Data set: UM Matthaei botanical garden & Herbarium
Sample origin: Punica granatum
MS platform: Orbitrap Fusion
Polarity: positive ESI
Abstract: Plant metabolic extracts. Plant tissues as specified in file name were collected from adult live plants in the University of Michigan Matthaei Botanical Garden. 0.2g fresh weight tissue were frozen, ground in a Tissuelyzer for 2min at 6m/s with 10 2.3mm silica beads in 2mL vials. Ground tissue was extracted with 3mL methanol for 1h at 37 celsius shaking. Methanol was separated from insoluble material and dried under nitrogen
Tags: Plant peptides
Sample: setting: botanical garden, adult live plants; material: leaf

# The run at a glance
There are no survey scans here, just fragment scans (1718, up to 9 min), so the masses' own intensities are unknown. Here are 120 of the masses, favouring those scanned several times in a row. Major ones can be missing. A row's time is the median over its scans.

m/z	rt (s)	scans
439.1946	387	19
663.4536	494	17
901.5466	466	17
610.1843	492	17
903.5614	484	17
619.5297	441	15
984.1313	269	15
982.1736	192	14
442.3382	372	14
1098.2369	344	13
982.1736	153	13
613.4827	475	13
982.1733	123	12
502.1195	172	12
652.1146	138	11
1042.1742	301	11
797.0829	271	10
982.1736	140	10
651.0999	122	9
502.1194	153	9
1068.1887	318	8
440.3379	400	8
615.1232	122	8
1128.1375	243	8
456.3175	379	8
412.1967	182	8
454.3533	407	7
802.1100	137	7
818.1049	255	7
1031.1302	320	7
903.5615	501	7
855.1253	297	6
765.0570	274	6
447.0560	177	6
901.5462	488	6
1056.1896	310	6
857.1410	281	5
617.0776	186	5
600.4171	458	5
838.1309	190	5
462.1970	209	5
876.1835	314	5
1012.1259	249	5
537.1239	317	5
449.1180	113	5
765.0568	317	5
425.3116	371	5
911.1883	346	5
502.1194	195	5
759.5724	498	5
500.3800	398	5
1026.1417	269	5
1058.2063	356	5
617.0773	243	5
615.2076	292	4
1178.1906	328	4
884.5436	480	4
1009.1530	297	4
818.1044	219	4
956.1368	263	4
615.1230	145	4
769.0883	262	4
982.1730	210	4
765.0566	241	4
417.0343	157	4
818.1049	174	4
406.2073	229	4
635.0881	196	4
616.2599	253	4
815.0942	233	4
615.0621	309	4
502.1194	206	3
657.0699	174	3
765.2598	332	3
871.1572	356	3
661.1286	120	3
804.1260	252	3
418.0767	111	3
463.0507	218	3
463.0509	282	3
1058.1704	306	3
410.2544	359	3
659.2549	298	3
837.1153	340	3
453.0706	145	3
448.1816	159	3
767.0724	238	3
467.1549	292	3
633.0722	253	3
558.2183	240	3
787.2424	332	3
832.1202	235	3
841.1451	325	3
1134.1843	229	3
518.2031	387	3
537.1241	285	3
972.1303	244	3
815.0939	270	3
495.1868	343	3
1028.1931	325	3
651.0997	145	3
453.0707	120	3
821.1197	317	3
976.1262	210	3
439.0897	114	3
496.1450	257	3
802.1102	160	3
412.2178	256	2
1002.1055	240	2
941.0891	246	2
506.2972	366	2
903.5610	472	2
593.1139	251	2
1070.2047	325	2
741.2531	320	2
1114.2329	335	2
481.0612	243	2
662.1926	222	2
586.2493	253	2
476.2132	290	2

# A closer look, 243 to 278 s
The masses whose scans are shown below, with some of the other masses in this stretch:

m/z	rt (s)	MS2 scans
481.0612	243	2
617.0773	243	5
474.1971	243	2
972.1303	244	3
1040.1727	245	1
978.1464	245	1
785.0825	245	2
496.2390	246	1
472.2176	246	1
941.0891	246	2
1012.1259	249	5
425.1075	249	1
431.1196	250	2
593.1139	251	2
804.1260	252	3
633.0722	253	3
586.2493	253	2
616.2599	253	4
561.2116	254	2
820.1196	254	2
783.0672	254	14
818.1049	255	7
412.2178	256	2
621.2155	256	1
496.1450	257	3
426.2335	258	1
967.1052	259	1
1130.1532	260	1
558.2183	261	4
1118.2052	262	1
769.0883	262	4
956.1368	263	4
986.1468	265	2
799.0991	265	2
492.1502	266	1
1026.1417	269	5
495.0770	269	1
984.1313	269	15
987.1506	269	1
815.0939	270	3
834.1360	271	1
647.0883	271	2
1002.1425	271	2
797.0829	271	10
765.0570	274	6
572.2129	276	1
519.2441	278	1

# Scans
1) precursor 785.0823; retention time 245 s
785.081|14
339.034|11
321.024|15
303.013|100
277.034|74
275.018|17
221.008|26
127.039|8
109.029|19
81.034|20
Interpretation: The ion is C34H25O22+. Likely class: Tannins.
Annotated peaks: m/z 785.081 C34H25O22+ (precursor); m/z 339.034 C14H11O10+; m/z 321.024 C14H9O9+; m/z 277.034 C13H9O7+; m/z 275.018 C13H7O7+; m/z 109.029 C6H5O2+; m/z 81.034 C5H5O+

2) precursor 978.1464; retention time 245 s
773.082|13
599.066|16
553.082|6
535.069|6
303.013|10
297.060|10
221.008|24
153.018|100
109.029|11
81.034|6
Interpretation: Small ions: 109.029 C6H5O2+, 81.034 C5H5O+.

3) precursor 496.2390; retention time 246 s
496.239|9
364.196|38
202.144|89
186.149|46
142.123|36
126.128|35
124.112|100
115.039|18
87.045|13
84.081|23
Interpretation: The ion is C21H38NO12+. This scan alone may not settle the call.
Annotated peaks: m/z 496.239 C21H38NO12+ (precursor); m/z 364.196 C16H30NO8+; m/z 202.144 C10H20NO3+; m/z 186.149 C10H20NO2+; m/z 115.039 C5H7O3+; m/z 87.045 C4H7O2+

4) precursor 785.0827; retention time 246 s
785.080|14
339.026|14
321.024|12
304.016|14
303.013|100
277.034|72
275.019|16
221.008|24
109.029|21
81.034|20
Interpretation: Likely formula C34H24O22 ([M+H]+, ion C34H25O22+). Likely class: Tannins.
Annotated peaks: m/z 785.080 C34H25O22+ (precursor); m/z 321.024 C14H9O9+; m/z 277.034 C13H9O7+; m/z 275.019 C13H7O7+; m/z 109.029 C6H5O2+; m/z 81.034 C5H5O+

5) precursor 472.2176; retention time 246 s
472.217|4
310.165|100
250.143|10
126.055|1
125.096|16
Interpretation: Ion formula probably C22H34NO10+.
Annotated peaks: m/z 472.217 C22H34NO10+ (precursor); m/z 310.165 C16H24NO5+; m/z 250.143 C14H20NO3+; m/z 125.096 C8H13O+

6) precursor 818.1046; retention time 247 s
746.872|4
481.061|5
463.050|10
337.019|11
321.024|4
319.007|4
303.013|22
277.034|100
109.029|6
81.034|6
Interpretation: Likely formula C34H24O23 ([M+NH4]+, ion C34H28NO23+). Likely class: Tannins.
Annotated peaks: m/z 481.061 C20H17O14+; m/z 463.050 C20H15O13+; m/z 337.019 C14H9O10+; m/z 277.034 C13H9O7+; m/z 109.029 C6H5O2+; m/z 81.034 C5H5O+

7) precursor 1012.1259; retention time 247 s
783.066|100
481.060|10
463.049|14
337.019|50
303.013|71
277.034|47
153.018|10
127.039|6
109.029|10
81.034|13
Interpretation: Ion formula probably C41H35NNaO28+. Another ion of the same compound would help confirm this.
Annotated peaks: m/z 337.019 C14H9O10+; m/z 277.034 C13H9O7+; m/z 153.018 C7H5O4+; m/z 109.029 C6H5O2+; m/z 81.034 C5H5O+

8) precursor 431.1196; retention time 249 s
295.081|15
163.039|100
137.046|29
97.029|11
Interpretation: Likely formula C19H18N4O8 ([M+H]+, ion C19H19N4O8+).
Annotated peaks: m/z 295.081 C14H15O7+; m/z 163.039 C9H7O3+; m/z 137.046 C5H5N4O+; m/z 97.029 C5H5O2+

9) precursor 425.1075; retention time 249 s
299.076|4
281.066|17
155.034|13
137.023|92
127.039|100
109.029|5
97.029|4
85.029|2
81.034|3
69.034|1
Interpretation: Likely formula C19H20O11 ([M+H]+, ion C19H21O11+). Likely class: Benzene and substituted derivatives.
Annotated peaks: m/z 299.076 C13H15O8+; m/z 281.066 C13H13O7+; m/z 155.034 C7H7O4+; m/z 137.023 C7H5O3+; m/z 109.029 C6H5O2+

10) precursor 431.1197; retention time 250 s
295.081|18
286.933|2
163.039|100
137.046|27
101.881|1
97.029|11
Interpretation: Likely formula C19H18N4O8 ([M+H]+, ion C19H19N4O8+).
Annotated peaks: m/z 295.081 C14H15O7+; m/z 163.039 C9H7O3+; m/z 137.046 C5H5N4O+; m/z 97.029 C5H5O2+

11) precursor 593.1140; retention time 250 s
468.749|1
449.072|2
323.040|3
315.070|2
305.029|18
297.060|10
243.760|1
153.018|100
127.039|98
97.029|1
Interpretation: The ion is C26H25O16+. Likely class: Tannins.
Annotated peaks: m/z 305.029 C14H9O8+; m/z 297.060 C13H13O8+; m/z 153.018 C7H5O4+

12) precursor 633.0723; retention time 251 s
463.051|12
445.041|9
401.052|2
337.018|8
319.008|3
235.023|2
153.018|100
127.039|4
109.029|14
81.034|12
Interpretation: The ion is C27H21O18+. Likely class: Tannins.
Annotated peaks: m/z 463.051 C20H15O13+; m/z 445.041 C20H13O12+; m/z 337.018 C14H9O10+; m/z 153.018 C7H5O4+; m/z 109.029 C6H5O2+; m/z 81.034 C5H5O+

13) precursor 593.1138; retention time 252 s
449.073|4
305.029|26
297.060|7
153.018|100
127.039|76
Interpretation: Likely formula C26H24O16 ([M+H]+, ion C26H25O16+). Likely class: Tannins.
Annotated peaks: m/z 449.073 C20H17O12+; m/z 305.029 C14H9O8+; m/z 297.060 C13H13O8+; m/z 153.018 C7H5O4+

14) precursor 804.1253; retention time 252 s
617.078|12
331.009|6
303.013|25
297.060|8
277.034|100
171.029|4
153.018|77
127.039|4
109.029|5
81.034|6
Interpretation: [M+NH4]+ of C34H26O22; a weak lead is O=C(OC1OC2COC(=O)c3cc(O)c(O)c(O)c3-c3c(cc(O)c(O)c3O)C(=O)OC(C2O)C1OC(=O)c1cc(O)c(O)c(O)c1)c1cc(O)c(O)c(O)c1 or something close to it. Likely class: Tannins.
Annotated peaks: m/z 617.078 C27H21O17+; m/z 297.060 C13H13O8+; m/z 277.034 C13H9O7+; m/z 171.029 C7H7O5+; m/z 153.018 C7H5O4+; m/z 109.029 C6H5O2+; m/z 81.034 C5H5O+

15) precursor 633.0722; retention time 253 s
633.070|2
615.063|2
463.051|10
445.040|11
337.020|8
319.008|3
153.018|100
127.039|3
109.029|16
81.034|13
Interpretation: The ion is C27H21O18+. Likely class: Tannins.
Annotated peaks: m/z 633.070 C27H21O18+ (precursor); m/z 463.051 C20H15O13+; m/z 445.040 C20H13O12+; m/z 337.020 C14H9O10+; m/z 153.018 C7H5O4+; m/z 109.029 C6H5O2+; m/z 81.034 C5H5O+

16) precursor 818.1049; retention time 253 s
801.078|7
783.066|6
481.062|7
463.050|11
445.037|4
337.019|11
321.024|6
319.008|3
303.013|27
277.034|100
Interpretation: Likely formula C34H24O23 ([M+NH4]+, ion C34H28NO23+). Likely class: Tannins.
Annotated peaks: m/z 801.078 C34H25O23+ (loss of NH3); m/z 783.066 C34H23O22+ (loss of H2O + NH3); m/z 481.062 C20H17O14+; m/z 463.050 C20H15O13+; m/z 337.019 C14H9O10+; m/z 321.024 C14H9O9+; m/z 277.034 C13H9O7+

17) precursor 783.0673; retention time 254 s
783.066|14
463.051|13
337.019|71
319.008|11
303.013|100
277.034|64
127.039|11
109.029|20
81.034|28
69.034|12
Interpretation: Likely formula C34H22O22 ([M+H]+, ion C34H23O22+). Likely class: Tannins.
Annotated peaks: m/z 783.066 C34H23O22+ (precursor); m/z 463.051 C20H15O13+; m/z 337.019 C14H9O10+; m/z 277.034 C13H9O7+; m/z 109.029 C6H5O2+; m/z 81.034 C5H5O+; m/z 69.034 C4H5O+

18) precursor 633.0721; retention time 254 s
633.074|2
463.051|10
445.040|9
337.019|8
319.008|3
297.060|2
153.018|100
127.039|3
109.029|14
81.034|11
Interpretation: The ion is C27H21O18+. Likely class: Tannins.
Annotated peaks: m/z 633.074 C27H21O18+ (precursor); m/z 463.051 C20H15O13+; m/z 445.040 C20H13O12+; m/z 337.019 C14H9O10+; m/z 153.018 C7H5O4+; m/z 109.029 C6H5O2+; m/z 81.034 C5H5O+

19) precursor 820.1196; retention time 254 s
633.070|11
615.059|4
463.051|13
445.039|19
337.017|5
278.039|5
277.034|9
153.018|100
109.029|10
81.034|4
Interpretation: [M+NH4]+ of C34H26O23; a weak lead is Mallorepanin, O=C(OC1OC2COC(=O)c3cc(O)c(O)c(O)c3-c3c(cc(O)c(Oc4c(C(=O)O)cc(O)c(O)c4O)c3O)C(=O)OC(C2O)C1O)c1cc(O)c(O)c(O)c1 or something close to it. Likely class: Tannins.
Annotated peaks: m/z 633.070 C27H21O18+; m/z 463.051 C20H15O13+; m/z 445.039 C20H13O12+; m/z 277.034 C13H9O7+; m/z 153.018 C7H5O4+; m/z 109.029 C6H5O2+; m/z 81.034 C5H5O+

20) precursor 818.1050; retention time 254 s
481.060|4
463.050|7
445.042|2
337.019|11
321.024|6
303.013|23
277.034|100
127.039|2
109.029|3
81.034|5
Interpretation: Level 3: related to the [M+NH4]+ ion of Pedunculagin, O=CC1OC(=O)c2cc(O)c(O)c(O)c2-c2c(cc(O)c(O)c2O)C(=O)OC1C1OC(=O)c2cc(O)c(O)c(O)c2-c2c(cc(O)c(O)c2O)C(=O)OCC1O, with +O (+15.9949 Da). Formula C34H24O23, [M+NH4]+. The link is tentative.
Annotated peaks: m/z 481.060 C20H17O14+; m/z 277.034 C13H9O7+; m/z 81.034 C5H5O+

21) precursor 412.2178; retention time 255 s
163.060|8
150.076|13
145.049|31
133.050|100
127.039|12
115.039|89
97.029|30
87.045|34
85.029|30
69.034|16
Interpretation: [M+NH4]+ of C17H30O10; a weak lead is CC(C)=CCCOC1OC(COC2OCC(O)(CO)C2O)C(O)C(O)C1O or something close to it. Likely class: Fatty Acyls.
Annotated peaks: m/z 163.060 C6H11O5+; m/z 150.076 C5H12NO4+; m/z 145.049 C6H9O4+; m/z 133.050 C5H9O4+; m/z 115.039 C5H7O3+; m/z 97.029 C5H5O2+; m/z 87.045 C4H7O2+; m/z 85.029 C4H5O2+; m/z 69.034 C4H5O+

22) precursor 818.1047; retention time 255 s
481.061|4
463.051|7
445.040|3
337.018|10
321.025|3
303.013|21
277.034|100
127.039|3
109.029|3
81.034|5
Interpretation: Likely formula C34H24O23 ([M+NH4]+, ion C34H28NO23+). Likely class: Tannins.
Annotated peaks: m/z 463.051 C20H15O13+; m/z 337.018 C14H9O10+; m/z 277.034 C13H9O7+; m/z 81.034 C5H5O+

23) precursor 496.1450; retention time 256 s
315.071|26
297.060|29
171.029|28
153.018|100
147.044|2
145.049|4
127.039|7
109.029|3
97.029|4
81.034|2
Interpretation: [M+NH4]+ of C22H22O12; a weak lead is O=C(O)C=Cc1ccc(OC2OC(COC(=O)c3cc(O)c(O)c(O)c3)C(O)C(O)C2O)cc1 or something close to it.
Annotated peaks: m/z 315.071 C13H15O9+; m/z 297.060 C13H13O8+; m/z 171.029 C7H7O5+; m/z 153.018 C7H5O4+; m/z 97.029 C5H5O2+
Candidates for C22H22O12 [M+NH4]+, with the chance of each: 0.34 O=C(O)C=Cc1ccc(OC2OC(COC(=O)c3cc(O)c(O)c(O)c3)C(O)C(O)C2O)cc1; 0.66 other

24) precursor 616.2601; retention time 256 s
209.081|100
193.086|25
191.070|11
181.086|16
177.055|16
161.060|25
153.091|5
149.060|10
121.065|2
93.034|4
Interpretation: [M+NH4]+ of C28H38O14; a weak lead is COc1cc(C=CCO)cc(OC)c1OC(CO)C(O)c1cc(OC)c(OC2OC(CO)C(O)C(O)C2O)c(OC)c1 or something close to it. Likely class: Lignan glycosides.
Annotated peaks: m/z 209.081 C11H13O4+; m/z 193.086 C11H13O3+; m/z 191.070 C11H11O3+; m/z 181.086 C10H13O3+; m/z 177.055 C10H9O3+; m/z 161.060 C10H9O2+; m/z 153.091 C9H13O2+; m/z 149.060 C9H9O2+
Candidates for C28H38O14 [M+NH4]+, with the chance of each: 0.11 COc1cc(C=CCO)cc(OC)c1OC(CO)C(O)c1cc(OC)c(OC2OC(CO)C(O)C(O)C2O)c(OC)c1; 0.09 COc1cc(C(O)C(COC2OC(CO)C(O)C(O)C2O)Oc2c(OC)cc(C=CCO)cc2OC)cc(OC)c1O; 0.04 COc1cc(C(O)C(CO)Oc2c(OC)cc(C=CCOC3OC(CO)C(O)C(O)C3O)cc2OC)cc(OC)c1O; 0.03 COc1cc(C(O)C(COC2C(O)OC(CO)C(O)C2O)Oc2c(OC)cc(C=CCO)cc2OC)cc(OC)c1O; 0.73 other

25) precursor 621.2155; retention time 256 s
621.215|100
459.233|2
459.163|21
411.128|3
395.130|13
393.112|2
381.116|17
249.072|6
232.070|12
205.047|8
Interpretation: Comes out with scan 24, and together they fit one molecule, C28H38O14, as [M+NH4]+ there and [M+Na]+ here. That would make the ion C28H38NaO14+.
Annotated peaks: m/z 621.215 C28H38NaO14+ (precursor); m/z 459.233 C24H36NaO7+; m/z 459.163 C22H28NaO9+; m/z 395.130 C17H24NaO9+; m/z 381.116 C16H22NaO9+; m/z 249.072 C11H14NaO5+; m/z 232.070 C11H13NaO4+•; m/z 205.047 C9H10NaO4+
Candidates for C28H38O14 [M+Na]+, with the chance of each: 0.44 COc1cc(C=CCO)cc(OC)c1OC(CO)C(O)c1cc(OC)c(OC2OC(CO)C(O)C(O)C2O)c(OC)c1; 0.04 COc1cc(C(O)C(COC2OC(CO)C(O)C(O)C2O)Oc2c(OC)cc(CC=CO)cc2OC)cc(OC)c1O; 0.04 COc1cc(OC(CO)C(O)c2cc(OC)c(OC3OC(CO)C(O)C(O)C3O)c(OC)c2)c(OC)cc1C=CCO; 0.48 other

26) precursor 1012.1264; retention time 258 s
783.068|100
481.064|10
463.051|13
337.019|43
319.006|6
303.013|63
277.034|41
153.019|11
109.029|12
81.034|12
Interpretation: The ion is C43H34NO28+. Another ion of the same compound would help confirm this.
Annotated peaks: m/z 783.068 C34H23O22+; m/z 463.051 C20H15O13+; m/z 337.019 C14H9O10+; m/z 277.034 C13H9O7+; m/z 153.019 C7H5O4+; m/z 109.029 C6H5O2+; m/z 81.034 C5H5O+

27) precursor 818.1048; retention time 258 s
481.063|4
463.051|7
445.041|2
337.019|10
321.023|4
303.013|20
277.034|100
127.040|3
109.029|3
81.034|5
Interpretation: Likely formula C34H24O23 ([M+NH4]+, ion C34H28NO23+). Likely class: Tannins.
Annotated peaks: m/z 481.063 C20H17O14+; m/z 463.051 C20H15O13+; m/z 337.019 C14H9O10+; m/z 277.034 C13H9O7+; m/z 81.034 C5H5O+

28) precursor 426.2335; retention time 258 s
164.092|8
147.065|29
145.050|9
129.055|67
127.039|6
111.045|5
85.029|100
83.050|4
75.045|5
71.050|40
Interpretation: Likely formula C18H32O10 ([M+NH4]+, ion C18H36NO10+). Likely class: Fatty Acyls.
Annotated peaks: m/z 164.092 C6H14NO4+; m/z 147.065 C6H11O4+; m/z 145.050 C6H9O4+; m/z 129.055 C6H9O3+; m/z 111.045 C6H7O2+; m/z 85.029 C4H5O2+; m/z 83.050 C5H7O+; m/z 75.045 C3H7O2+; m/z 71.050 C4H7O+
Candidates for C18H32O10 [M+NH4]+, with the chance of each: 0.17 CCC=CCCOC1OC(COC2OC(C)C(O)C(O)C2O)C(O)C(O)C1O; 0.83 other

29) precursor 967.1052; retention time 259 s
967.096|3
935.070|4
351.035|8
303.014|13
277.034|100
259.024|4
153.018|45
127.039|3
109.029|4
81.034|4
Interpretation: Likely formula C42H30O27 ([M+H]+, ion C42H31O27+). Likely class: Tannins.
Annotated peaks: m/z 967.096 C42H31O27+ (precursor); m/z 351.035 C15H11O10+; m/z 277.034 C13H9O7+; m/z 153.018 C7H5O4+; m/z 81.034 C5H5O+

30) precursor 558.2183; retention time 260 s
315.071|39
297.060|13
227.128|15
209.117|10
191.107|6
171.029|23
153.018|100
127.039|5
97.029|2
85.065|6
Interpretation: Likely formula C25H32O13 ([M+NH4]+, ion C25H36NO13+). Likely class: Fatty Acyls.
Annotated peaks: m/z 315.071 C13H15O9+; m/z 297.060 C13H13O8+; m/z 227.128 C12H19O4+; m/z 209.117 C12H17O3+; m/z 191.107 C12H15O2+; m/z 171.029 C7H7O5+; m/z 153.018 C7H5O4+; m/z 85.065 C5H9O+
Candidates for C25H32O13 [M+NH4]+, with the chance of each: 0.16 O=C(O)CC1CCC(=O)C1CC=CCCOC1OC(COC(=O)c2cc(O)c(O)c(O)c2)C(O)C(O)C1O; 0.04 CC(C=CCC1C(=O)CCC1CC(=O)O)OC1OC(COC(=O)c2cc(O)c(O)c(O)c2)C(O)C(O)C1O; 0.80 other

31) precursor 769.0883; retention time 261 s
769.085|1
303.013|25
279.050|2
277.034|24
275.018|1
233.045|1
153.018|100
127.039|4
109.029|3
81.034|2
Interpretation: The ion is C34H25O21+. Likely class: Tannins.
Annotated peaks: m/z 769.085 C34H25O21+ (precursor); m/z 277.034 C13H9O7+; m/z 153.018 C7H5O4+

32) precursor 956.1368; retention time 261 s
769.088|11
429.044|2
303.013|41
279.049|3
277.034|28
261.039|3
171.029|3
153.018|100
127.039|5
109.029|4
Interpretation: [M+NH4]+ of C41H30O26; a weak lead is Tellimagrandin II, O=C(OC1OC2COC(=O)c3cc(O)c(O)c(O)c3-c3c(cc(O)c(O)c3O)C(=O)OC2C(OC(=O)c2cc(O)c(O)c(O)c2)C1OC(=O)c1cc(O)c(O)c(O)c1)c1cc(O)c(O)c(O)c1 or something close to it. Likely class: Tannins.
Annotated peaks: m/z 769.088 C34H25O21+; m/z 277.034 C13H9O7+; m/z 153.018 C7H5O4+
Candidates for C41H30O26 [M+NH4]+, with the chance of each: 0.33 Tellimagrandin II, O=C(OC1OC2COC(=O)c3cc(O)c(O)c(O)c3-c3c(cc(O)c(O)c3O)C(=O)OC2C(OC(=O)c2cc(O)c(O)c(O)c2)C1OC(=O)c1cc(O)c(O)c(O)c1)c1cc(O)c(O)c(O)c1; 0.17 Nupharin A, O=C(OCC1OC(OC(=O)c2cc(O)c(O)c(O)c2)C(OC(=O)c2cc(O)c(O)c(O)c2)C2OC(=O)c3cc(O)c(O)c(O)c3-c3c(cc(O)c(O)c3O)C(=O)OC12)c1cc(O)c(O)c(O)c1; 0.05 Punicafolin, O=C(OC1OC2COC(=O)c3cc(O)c(O)c(O)c3-c3c(cc(O)c(O)c3O)C(=O)OC(C2OC(=O)c2cc(O)c(O)c(O)c2)C1OC(=O)c1cc(O)c(O)c(O)c1)c1cc(O)c(O)c(O)c1; 0.04 O=C1C(O)=CC2C(=O)OC3C(OC(=O)c4cc(O)c(O)c(O)c4)OC(COC(=O)c4cc(O)c(O)c(O)c4)C(OC(=O)c4cc(O)c(O)c(O)c4C2=C1O)C3OC(=O)c1cc(O)c(O)c(O)c1; 0.41 other

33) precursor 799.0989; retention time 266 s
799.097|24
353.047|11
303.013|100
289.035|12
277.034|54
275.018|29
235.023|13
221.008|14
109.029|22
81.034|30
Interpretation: Likely formula C35H26O22 ([M+H]+, ion C35H27O22+). Likely class: Tannins.
Annotated peaks: m/z 799.097 C35H27O22+ (precursor); m/z 289.035 C14H9O7+; m/z 277.034 C13H9O7+; m/z 275.018 C13H7O7+; m/z 235.023 C11H7O6+; m/z 109.029 C6H5O2+; m/z 81.034 C5H5O+

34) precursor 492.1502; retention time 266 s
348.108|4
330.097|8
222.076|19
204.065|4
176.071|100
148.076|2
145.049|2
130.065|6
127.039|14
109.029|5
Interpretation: Ion formula probably C23H26NO11+.
Annotated peaks: m/z 348.108 C17H18NO7+; m/z 330.097 C17H16NO6+; m/z 222.076 C11H12NO4+; m/z 176.071 C10H10NO2+; m/z 130.065 C9H8N+; m/z 109.029 C6H5O2+

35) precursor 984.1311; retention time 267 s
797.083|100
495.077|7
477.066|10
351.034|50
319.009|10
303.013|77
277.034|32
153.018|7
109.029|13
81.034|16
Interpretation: The ion is C42H34NO27+. Likely class: Tannins.
Annotated peaks: m/z 797.083 C35H25O22+; m/z 495.077 C21H19O14+; m/z 477.066 C21H17O13+; m/z 351.034 C15H11O10+; m/z 277.034 C13H9O7+; m/z 153.018 C7H5O4+; m/z 109.029 C6H5O2+; m/z 81.034 C5H5O+
Candidates for C42H30O27 [M+NH4]+, with the chance of each: 0.08 COC(=O)C(=O)CC1C(=O)OC2C3COC(=O)c4cc(O)c(O)c(O)c4-c4c(cc(O)c(O)c4O)C(=O)OC2C(OC(=O)c2cc(O)c(O)c4c2C1C(=O)O4)C(OC(=O)c1cc(O)c(O)c(O)c1)O3; 0.04 COC(=O)C1(O)C(=O)C2=C3C(=O)OC(C2O)C(C2OC(=O)c4cc(O)c(O)c(O)c4-c4c(cc(O)c(O)c4O)C(=O)OCC2OC(=O)c2cc(O)c(O)c(O)c2)OC(=O)c2cc(O)c(O)c(O)c2C31; 0.88 other

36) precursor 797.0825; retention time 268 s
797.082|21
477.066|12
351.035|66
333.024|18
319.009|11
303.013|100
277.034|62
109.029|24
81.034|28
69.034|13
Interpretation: The ion is C35H25O22+. Likely class: Tannins.
Annotated peaks: m/z 797.082 C35H25O22+ (precursor); m/z 477.066 C21H17O13+; m/z 351.035 C15H11O10+; m/z 333.024 C15H9O9+; m/z 277.034 C13H9O7+; m/z 109.029 C6H5O2+; m/z 81.034 C5H5O+; m/z 69.034 C4H5O+

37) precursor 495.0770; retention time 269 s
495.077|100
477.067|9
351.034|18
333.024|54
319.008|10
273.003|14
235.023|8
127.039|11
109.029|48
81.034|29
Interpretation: The ion is C21H19O14+.
Annotated peaks: m/z 495.077 C21H19O14+ (precursor); m/z 477.067 C21H17O13+ (loss of H2O); m/z 351.034 C15H11O10+; m/z 333.024 C15H9O9+; m/z 235.023 C11H7O6+; m/z 109.029 C6H5O2+; m/z 81.034 C5H5O+

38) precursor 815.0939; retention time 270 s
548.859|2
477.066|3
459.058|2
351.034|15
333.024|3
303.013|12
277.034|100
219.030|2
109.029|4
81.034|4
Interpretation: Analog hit: Pedunculagin | O=CC1OC(=O)c2cc(O)c(O)c(O)c2-c2c(cc(O)c(O)c2O)C(=O)OC1C1OC(=O)c2cc(O)c(O)c(O)c2-c2c(cc(O)c(O)c2O)C(=O)OCC1O | [M+H]+ | delta +30.0106 | +CH2O. That gives C35H26O23 ([M+H]+). The link is tentative.
Annotated peaks: m/z 477.066 C21H17O13+; m/z 351.034 C15H11O10+; m/z 333.024 C15H9O9+; m/z 277.034 C13H9O7+; m/z 81.034 C5H5O+

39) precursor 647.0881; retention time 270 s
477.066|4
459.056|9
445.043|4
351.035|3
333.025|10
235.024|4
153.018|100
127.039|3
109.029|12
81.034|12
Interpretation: The ion is C28H23O18+.
Annotated peaks: m/z 459.056 C21H15O12+; m/z 445.043 C20H13O12+; m/z 333.025 C15H9O9+; m/z 153.018 C7H5O4+; m/z 109.029 C6H5O2+; m/z 81.034 C5H5O+

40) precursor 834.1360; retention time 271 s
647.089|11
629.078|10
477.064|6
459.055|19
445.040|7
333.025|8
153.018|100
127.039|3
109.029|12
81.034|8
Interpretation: The ion is C35H32NO23+.
Annotated peaks: m/z 647.089 C28H23O18+; m/z 629.078 C28H21O17+; m/z 459.055 C21H15O12+; m/z 445.040 C20H13O12+; m/z 333.025 C15H9O9+; m/z 153.018 C7H5O4+; m/z 109.029 C6H5O2+; m/z 81.034 C5H5O+

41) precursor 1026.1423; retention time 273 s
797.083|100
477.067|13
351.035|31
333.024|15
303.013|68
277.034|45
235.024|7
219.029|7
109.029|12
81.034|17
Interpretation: Small ions: 109.029 C6H5O2+, 81.034 C5H5O+.

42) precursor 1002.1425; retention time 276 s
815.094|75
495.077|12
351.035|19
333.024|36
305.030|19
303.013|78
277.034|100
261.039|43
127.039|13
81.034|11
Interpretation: Likely formula C42H32O28 ([M+NH4]+, ion C42H36NO28+). Likely class: Tannins.
Annotated peaks: m/z 815.094 C35H27O23+; m/z 495.077 C21H19O14+; m/z 351.035 C15H11O10+; m/z 333.024 C15H9O9+; m/z 305.030 C14H9O8+; m/z 277.034 C13H9O7+; m/z 261.039 C13H9O6+; m/z 81.034 C5H5O+

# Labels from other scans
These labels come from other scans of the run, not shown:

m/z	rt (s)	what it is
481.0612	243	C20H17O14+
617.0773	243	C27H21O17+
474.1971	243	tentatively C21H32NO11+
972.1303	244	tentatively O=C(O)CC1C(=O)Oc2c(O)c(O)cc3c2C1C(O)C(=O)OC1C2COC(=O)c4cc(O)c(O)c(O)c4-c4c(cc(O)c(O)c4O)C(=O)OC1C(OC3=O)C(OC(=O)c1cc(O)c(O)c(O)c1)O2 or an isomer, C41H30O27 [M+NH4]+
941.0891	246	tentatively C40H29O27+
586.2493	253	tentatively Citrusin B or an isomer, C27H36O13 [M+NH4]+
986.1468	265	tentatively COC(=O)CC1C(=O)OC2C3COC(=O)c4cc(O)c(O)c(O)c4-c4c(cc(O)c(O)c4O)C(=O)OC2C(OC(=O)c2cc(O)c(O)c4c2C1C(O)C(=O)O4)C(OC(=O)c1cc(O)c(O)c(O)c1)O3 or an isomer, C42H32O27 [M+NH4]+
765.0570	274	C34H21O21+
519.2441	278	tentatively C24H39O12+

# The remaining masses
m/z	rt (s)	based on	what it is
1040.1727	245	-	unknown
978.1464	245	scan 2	unknown
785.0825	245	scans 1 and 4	probably C34H24O22 [M+H]+
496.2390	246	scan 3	probably C21H38NO12+
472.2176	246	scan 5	tentatively C22H34NO10+
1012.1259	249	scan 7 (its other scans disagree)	tentatively C41H35NNaO28+
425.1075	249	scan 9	probably C19H20O11 [M+H]+
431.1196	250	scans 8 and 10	probably C19H18N4O8 [M+H]+
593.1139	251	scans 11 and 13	probably C26H24O16 [M+H]+
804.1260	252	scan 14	tentatively O=C(OC1OC2COC(=O)c3cc(O)c(O)c(O)c3-c3c(cc(O)c(O)c3O)C(=O)OC(C2O)C1OC(=O)c1cc(O)c(O)c(O)c1)c1cc(O)c(O)c(O)c1 or an isomer, C34H26O22 [M+NH4]+
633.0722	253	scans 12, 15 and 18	C27H21O18+
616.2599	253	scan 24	tentatively COc1cc(C=CCO)cc(OC)c1OC(CO)C(O)c1cc(OC)c(OC2OC(CO)C(O)C(O)C2O)c(OC)c1 or an isomer, C28H38O14 [M+NH4]+
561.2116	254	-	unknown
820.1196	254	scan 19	tentatively Mallorepanin or an isomer, C34H26O23 [M+NH4]+
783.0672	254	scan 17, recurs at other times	probably C34H22O22 [M+H]+ (perhaps background, or a peak's tail)
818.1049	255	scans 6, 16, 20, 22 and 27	probably C34H24O23 [M+NH4]+
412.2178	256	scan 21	tentatively CC(C)=CCCOC1OC(COC2OCC(O)(CO)C2O)C(O)C(O)C1O or an isomer, C17H30O10 [M+NH4]+
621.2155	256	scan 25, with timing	probably [M+Na]+ of the molecule that gives 616.2599 (C28H38O14)
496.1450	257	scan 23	tentatively O=C(O)C=Cc1ccc(OC2OC(COC(=O)c3cc(O)c(O)c(O)c3)C(O)C(O)C2O)cc1 or an isomer, C22H22O12 [M+NH4]+
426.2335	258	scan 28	probably C18H32O10 [M+NH4]+
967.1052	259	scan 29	probably C42H30O27 [M+H]+
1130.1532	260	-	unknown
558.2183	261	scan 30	probably C25H32O13 [M+NH4]+
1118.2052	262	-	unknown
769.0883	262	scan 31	C34H25O21+
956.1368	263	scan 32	tentatively Tellimagrandin II or an isomer, C41H30O26 [M+NH4]+
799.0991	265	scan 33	probably C35H26O22 [M+H]+
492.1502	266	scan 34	tentatively C23H26NO11+
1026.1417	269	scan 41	unknown
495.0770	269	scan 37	C21H19O14+
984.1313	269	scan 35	C42H34NO27+
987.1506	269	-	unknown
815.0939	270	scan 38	probably C35H26O23 [M+H]+
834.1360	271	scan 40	C35H32NO23+
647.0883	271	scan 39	C28H23O18+
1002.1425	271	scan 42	probably C42H32O28 [M+NH4]+
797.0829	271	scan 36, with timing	probably [M+H-H2O]+ of the molecule that gives 815.0939 (C35H26O23)
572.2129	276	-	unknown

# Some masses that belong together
- At 253 s, 2 masses probably come from one molecule, tentatively COc1cc(C=CCO)cc(OC)c1OC(CO)C(O)c1cc(OC)c(OC2OC(CO)C(O)C(O)C2O)c(OC)c1 or an isomer (C28H38O14): 616.2599 [M+NH4]+ and 621.2155 [M+Na]+.
- At 270 s, 2 masses probably come from one molecule, C35H26O23: 815.0939 [M+H]+ and 797.0829 [M+H-H2O]+.